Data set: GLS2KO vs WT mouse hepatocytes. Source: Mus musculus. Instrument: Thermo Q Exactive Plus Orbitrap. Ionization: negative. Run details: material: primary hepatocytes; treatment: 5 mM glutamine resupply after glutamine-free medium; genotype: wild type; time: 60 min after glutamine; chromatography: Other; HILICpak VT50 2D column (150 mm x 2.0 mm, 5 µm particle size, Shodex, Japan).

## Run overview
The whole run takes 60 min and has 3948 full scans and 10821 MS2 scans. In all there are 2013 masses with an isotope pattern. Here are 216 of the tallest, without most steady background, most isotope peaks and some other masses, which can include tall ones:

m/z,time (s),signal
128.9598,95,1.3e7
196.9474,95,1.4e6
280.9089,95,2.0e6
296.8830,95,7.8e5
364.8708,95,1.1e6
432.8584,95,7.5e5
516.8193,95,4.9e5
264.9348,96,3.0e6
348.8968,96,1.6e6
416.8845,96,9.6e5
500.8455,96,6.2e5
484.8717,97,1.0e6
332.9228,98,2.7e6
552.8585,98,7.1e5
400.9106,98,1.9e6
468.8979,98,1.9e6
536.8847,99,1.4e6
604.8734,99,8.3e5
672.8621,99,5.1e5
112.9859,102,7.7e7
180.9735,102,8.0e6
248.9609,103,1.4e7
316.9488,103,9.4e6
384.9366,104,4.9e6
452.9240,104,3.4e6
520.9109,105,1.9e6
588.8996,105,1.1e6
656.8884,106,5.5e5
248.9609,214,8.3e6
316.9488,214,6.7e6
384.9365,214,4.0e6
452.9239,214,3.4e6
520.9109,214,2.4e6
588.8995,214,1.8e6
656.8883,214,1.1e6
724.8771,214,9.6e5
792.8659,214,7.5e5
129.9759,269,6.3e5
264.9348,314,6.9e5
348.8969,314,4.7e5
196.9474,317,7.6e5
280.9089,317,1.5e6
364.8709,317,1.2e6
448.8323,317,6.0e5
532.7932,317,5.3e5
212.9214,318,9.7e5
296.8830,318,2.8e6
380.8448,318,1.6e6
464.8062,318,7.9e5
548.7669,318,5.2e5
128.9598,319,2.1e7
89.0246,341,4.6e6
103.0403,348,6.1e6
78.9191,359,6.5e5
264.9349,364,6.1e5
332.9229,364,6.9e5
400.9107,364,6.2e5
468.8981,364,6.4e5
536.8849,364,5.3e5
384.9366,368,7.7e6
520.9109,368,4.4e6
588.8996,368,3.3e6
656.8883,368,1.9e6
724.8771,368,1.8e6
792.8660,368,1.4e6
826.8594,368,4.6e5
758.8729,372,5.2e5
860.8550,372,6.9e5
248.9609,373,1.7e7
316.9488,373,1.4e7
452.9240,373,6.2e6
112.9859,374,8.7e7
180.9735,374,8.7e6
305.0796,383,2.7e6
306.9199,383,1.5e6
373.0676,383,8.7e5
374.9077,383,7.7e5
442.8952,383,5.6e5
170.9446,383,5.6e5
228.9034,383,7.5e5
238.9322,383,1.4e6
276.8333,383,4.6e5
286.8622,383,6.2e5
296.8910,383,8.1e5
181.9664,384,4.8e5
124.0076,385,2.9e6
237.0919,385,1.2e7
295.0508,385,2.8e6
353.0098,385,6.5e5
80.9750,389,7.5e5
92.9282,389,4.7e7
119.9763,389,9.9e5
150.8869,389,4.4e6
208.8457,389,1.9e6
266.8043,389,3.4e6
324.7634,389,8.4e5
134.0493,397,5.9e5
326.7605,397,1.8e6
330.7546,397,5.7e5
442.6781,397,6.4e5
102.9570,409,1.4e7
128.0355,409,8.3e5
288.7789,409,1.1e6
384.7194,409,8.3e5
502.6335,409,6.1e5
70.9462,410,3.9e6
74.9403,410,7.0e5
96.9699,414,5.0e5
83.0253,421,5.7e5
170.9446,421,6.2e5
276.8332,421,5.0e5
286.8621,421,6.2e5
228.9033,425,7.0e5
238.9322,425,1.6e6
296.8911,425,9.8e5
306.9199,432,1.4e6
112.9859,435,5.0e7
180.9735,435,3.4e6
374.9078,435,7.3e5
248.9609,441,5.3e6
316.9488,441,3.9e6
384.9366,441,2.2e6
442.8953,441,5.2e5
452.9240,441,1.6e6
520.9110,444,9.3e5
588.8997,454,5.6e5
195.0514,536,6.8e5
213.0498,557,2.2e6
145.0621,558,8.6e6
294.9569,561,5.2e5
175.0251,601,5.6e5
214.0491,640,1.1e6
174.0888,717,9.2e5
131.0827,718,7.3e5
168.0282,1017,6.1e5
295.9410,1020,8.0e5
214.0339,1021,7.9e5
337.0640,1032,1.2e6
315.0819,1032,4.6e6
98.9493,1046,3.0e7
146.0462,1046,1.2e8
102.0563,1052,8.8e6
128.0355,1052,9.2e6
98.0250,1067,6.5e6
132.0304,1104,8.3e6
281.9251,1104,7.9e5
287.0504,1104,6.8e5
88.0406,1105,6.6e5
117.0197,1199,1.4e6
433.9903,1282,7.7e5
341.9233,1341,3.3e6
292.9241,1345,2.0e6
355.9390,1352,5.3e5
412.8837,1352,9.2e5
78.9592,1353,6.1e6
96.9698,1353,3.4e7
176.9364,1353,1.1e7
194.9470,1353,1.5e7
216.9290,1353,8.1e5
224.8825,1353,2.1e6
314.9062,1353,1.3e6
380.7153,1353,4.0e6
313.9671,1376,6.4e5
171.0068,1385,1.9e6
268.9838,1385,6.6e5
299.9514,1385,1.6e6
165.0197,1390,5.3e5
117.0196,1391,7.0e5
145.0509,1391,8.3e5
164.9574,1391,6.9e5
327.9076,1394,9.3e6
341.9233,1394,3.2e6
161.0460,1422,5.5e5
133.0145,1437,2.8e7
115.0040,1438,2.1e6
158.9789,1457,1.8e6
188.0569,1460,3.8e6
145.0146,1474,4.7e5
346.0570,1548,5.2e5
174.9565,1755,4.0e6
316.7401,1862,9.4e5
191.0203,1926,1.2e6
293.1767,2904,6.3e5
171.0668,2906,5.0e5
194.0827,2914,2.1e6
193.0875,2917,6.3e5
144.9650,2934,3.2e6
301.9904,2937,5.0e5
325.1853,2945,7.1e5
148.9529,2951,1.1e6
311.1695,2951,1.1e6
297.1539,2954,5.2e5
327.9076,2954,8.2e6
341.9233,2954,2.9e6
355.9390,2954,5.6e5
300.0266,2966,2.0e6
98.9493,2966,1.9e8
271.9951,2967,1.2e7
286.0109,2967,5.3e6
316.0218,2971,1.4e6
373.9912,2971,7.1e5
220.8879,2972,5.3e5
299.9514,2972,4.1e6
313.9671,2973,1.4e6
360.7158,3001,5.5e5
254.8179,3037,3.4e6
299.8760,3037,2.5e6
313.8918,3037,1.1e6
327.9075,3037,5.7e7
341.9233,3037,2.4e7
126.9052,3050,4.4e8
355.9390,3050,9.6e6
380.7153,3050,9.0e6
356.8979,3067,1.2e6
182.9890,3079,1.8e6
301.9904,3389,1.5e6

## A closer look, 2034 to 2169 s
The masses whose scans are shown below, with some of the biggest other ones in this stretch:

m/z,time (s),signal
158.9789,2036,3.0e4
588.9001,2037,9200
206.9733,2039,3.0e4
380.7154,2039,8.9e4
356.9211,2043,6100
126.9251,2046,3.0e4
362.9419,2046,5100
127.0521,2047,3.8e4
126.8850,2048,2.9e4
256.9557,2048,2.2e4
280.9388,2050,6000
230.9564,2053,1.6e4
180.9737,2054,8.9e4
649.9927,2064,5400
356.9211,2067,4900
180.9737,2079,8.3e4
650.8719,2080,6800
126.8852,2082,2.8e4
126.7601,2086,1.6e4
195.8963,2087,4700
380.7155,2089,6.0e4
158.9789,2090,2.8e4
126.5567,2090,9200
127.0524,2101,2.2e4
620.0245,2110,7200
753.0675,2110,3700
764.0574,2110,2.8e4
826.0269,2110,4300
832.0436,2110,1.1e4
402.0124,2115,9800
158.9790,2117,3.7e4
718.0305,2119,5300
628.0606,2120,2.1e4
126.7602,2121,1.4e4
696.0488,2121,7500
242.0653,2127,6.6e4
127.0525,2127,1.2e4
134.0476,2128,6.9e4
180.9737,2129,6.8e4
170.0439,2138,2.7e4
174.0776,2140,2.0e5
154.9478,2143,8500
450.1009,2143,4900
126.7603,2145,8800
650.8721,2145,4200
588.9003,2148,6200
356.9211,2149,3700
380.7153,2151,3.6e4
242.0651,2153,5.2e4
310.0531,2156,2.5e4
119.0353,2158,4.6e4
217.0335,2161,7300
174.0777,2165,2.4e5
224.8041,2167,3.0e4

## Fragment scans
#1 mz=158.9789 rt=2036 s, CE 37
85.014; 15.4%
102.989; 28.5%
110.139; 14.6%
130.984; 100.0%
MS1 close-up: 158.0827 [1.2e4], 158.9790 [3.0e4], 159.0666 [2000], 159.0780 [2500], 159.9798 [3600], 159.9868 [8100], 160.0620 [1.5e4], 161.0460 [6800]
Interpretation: Reads as magnesium adduct ion (MgC3H3O6-). A better scan would help confirm this. Estimated probability 0.84.

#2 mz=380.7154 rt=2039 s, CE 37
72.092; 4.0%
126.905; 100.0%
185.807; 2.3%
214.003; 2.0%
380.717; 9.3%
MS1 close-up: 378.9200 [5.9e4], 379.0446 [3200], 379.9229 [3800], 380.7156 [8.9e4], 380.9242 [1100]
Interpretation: Reads as inorganic or metal-containing ion. Estimated probability 0.65.

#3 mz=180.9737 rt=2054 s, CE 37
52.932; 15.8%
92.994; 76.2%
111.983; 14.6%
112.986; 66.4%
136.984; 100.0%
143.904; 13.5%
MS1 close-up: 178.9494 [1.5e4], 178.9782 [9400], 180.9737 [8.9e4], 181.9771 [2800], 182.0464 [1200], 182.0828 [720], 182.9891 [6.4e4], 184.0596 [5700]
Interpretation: Reads as inorganic or metal-containing ion. Estimated probability 0.80.

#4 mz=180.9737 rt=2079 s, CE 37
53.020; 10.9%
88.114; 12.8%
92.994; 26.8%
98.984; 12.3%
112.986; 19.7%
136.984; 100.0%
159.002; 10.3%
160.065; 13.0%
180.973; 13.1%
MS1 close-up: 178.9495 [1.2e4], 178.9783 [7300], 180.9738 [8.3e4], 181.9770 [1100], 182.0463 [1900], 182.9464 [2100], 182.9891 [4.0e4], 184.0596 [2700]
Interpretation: Ion C3HF3NaO4-, likely [M-H+HCOONa]- of C2HF3O2; structure open. This ion alone may not settle the call. Estimated probability 0.80.
Annotated peaks:
180.973 C3HF3NaO4- (precursor)
136.984 C2HF3NaO2- loss of CO2
112.986 C2F3O2- loss of CHNaO2

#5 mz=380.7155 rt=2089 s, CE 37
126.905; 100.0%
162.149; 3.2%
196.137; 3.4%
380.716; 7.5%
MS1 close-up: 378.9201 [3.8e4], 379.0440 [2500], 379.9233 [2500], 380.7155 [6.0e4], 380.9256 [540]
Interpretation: Reads as inorganic or metal-containing ion. A better scan would help confirm this. Estimated probability 0.78.

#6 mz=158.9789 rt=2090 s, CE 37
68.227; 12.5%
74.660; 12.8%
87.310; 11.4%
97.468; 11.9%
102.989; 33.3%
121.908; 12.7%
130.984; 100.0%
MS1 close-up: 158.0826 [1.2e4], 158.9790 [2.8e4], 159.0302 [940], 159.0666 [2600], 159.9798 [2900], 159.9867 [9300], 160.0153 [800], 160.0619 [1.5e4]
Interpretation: Reads as magnesium adduct ion (MgC3H3O6-). A better scan would help confirm this. Estimated probability 0.84.

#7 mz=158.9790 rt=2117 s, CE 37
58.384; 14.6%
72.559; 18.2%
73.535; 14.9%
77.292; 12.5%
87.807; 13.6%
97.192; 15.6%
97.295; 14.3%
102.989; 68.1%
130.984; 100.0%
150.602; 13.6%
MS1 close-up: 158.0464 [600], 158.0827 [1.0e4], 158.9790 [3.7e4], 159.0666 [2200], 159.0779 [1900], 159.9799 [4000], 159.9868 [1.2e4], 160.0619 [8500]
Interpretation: Reads as magnesium adduct ion (MgC3H3O6-). A better scan would help confirm this. Estimated probability 0.84.

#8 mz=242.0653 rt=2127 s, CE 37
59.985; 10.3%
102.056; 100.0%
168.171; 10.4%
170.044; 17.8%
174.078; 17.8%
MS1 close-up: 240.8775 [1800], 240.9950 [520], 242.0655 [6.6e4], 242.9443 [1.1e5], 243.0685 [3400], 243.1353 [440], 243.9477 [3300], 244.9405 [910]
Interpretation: Ion C8H13NNaO6-, likely [M-H+HCOONa]- of C7H13NO4; structure open. Estimated probability 0.92. Likely class: Carboxylic acids and derivatives. This ion alone may not settle the call.
Annotated peaks:
174.078 C7H12NO4- loss of CHNaO2
170.044 C5H9NNaO4- loss of C3H4O2
102.056 C4H8NO2- loss of C4H5NaO4

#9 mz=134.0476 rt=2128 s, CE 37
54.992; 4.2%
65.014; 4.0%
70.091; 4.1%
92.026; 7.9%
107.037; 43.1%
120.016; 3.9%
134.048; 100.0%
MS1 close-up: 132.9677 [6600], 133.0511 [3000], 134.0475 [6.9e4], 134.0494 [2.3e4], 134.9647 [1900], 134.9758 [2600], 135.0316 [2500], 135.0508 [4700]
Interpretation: C5H5N5, seen as [M-H]-; assigned to Adenine, Nc1nc[nH]c2ncnc1-2. Estimated probability 0.93.
Annotated peaks:
134.048 C5H4N5- (precursor)
107.037 C4H3N4- loss of HCN
92.026 C4H2N3- loss of CH2N2
65.014 C3HN2- loss of C2H3N3
Candidates for C5H5N5 [M-H]-, with the chance of each:
93% Adenine, Nc1nc[nH]c2ncnc1-2
7% not listed

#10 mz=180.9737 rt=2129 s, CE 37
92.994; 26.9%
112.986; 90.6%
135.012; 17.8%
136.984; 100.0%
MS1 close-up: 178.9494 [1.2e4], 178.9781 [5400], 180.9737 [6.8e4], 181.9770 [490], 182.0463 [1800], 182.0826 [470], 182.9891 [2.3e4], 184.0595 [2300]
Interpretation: Reads as inorganic or metal-containing ion. Estimated probability 0.80.

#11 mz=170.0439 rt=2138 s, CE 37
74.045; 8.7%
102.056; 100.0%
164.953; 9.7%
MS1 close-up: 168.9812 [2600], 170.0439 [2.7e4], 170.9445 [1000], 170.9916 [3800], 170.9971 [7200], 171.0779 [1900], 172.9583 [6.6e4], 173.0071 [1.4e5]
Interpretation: Tentative composition C5H9NNaO4-. This ion alone may not settle the call. Estimated probability 0.63.
Annotated peaks:
102.056 C4H8NO2- loss of CHNaO2

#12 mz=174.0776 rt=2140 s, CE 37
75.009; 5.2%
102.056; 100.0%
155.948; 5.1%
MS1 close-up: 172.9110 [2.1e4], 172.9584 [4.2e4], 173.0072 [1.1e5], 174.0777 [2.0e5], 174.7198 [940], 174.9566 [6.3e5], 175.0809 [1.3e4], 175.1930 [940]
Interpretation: Ion C7H12NO4-, likely [M-H]- of C7H13NO4; structure open. Estimated probability 0.98. Likely class: Carboxylic acids and derivatives.
Annotated peaks:
102.056 C4H8NO2- loss of C3H4O2
75.009 C2H3O3- loss of C5H9NO

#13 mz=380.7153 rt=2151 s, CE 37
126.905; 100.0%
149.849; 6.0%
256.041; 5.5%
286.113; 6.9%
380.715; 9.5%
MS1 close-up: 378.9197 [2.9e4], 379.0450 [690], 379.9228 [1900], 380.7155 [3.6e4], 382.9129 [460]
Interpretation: Reads as inorganic or metal-containing ion. Estimated probability 0.65.

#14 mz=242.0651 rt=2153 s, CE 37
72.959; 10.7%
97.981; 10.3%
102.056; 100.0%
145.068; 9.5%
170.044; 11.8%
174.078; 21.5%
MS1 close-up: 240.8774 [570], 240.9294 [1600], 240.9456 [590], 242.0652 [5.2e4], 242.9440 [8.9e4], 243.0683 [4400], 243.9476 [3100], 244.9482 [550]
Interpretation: Ion C8H13NNaO6-, likely [M-H+HCOONa]- of C7H13NO4; structure open. Estimated probability 0.92. Likely class: Carboxylic acids and derivatives. This ion alone may not settle the call.
Annotated peaks:
174.078 C7H12NO4- loss of CHNaO2
170.044 C5H9NNaO4- loss of C3H4O2
102.056 C4H8NO2- loss of C4H5NaO4

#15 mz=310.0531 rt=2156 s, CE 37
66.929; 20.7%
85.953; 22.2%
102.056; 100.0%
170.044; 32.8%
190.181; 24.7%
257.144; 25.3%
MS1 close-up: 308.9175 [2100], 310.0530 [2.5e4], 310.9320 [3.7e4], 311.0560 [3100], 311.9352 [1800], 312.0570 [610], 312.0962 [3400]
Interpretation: Tentative formulas, best first: C8H12N3O10- 0.09. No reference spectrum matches.

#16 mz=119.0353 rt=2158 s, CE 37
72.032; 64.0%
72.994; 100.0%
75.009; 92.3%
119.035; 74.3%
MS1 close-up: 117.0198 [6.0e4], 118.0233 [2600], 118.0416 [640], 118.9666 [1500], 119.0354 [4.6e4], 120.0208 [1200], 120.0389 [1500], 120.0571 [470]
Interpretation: Composition C4H7O4-; not identified further. Estimated probability 1.00.
Annotated peaks:
119.035 C4H7O4- (precursor)
75.009 C2H3O3- loss of C2H4O
72.994 C2HO3- loss of C2H6O

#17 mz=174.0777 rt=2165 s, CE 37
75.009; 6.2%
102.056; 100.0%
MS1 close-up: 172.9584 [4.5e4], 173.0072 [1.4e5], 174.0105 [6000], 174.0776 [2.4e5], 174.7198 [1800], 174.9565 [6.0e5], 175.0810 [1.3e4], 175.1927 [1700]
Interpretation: Ion C7H12NO4-, likely [M-H]- of C7H13NO4; structure open. Estimated probability 0.98. Likely class: Carboxylic acids and derivatives.
Annotated peaks:
102.056 C4H8NO2- loss of C3H4O2
75.009 C2H3O3- loss of C5H9NO

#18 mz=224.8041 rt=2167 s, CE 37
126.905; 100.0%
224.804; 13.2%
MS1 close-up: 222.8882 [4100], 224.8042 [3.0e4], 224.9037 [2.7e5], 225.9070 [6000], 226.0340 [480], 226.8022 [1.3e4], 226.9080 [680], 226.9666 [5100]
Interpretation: Reads as inorganic or metal-containing ion. Estimated probability 0.65. The spectrum may be mixed.

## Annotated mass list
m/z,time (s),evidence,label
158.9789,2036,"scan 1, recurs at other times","probably a magnesium adduct ion (perhaps background, or a peak's tail)"
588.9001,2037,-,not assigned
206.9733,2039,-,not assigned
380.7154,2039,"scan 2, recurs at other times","probably an inorganic or metal-containing ion (perhaps background, or a peak's tail)"
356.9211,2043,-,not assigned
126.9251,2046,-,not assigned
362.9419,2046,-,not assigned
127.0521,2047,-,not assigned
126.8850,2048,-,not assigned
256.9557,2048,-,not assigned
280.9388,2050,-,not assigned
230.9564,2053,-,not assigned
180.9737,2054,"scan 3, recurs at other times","probably an inorganic or metal-containing ion (perhaps background, or a peak's tail)"
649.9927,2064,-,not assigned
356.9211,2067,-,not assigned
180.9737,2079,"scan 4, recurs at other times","probably C2HF3O2 [M-H+HCOONa]- (perhaps background, or a peak's tail)"
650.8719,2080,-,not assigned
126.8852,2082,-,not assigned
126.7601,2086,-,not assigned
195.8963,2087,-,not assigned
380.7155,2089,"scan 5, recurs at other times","probably an inorganic or metal-containing ion (perhaps background, or a peak's tail)"
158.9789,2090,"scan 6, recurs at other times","probably a magnesium adduct ion (perhaps background, or a peak's tail)"
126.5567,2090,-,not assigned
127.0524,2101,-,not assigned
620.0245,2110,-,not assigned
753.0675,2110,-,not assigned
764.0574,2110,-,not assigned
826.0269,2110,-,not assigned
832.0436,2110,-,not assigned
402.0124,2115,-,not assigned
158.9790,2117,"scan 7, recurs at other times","probably a magnesium adduct ion (perhaps background, or a peak's tail)"
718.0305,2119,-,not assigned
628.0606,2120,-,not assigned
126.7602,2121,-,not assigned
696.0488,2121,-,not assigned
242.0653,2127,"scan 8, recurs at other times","probably C7H13NO4 [M-H+HCOONa]- (perhaps background, or a peak's tail)"
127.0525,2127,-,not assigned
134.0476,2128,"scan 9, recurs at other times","Adenine, C5H5N5 [M-H]- (perhaps background, or a peak's tail)"
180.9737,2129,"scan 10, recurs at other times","probably an inorganic or metal-containing ion (perhaps background, or a peak's tail)"
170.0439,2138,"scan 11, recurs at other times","tentatively C5H9NNaO4- (perhaps background, or a peak's tail)"
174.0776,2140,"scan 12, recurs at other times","probably C7H13NO4 [M-H]- (perhaps background, or a peak's tail)"
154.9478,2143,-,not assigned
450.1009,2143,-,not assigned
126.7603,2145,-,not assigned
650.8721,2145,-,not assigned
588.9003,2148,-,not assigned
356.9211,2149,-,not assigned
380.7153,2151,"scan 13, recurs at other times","probably an inorganic or metal-containing ion (perhaps background, or a peak's tail)"
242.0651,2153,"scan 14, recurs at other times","probably C7H13NO4 [M-H+HCOONa]- (perhaps background, or a peak's tail)"
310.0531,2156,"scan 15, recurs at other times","not assigned (perhaps background, or a peak's tail)"
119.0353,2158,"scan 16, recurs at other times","C4H7O4- (perhaps background, or a peak's tail)"
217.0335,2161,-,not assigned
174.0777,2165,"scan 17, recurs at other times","probably C7H13NO4 [M-H]- (perhaps background, or a peak's tail)"
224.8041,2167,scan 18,probably an inorganic or metal-containing ion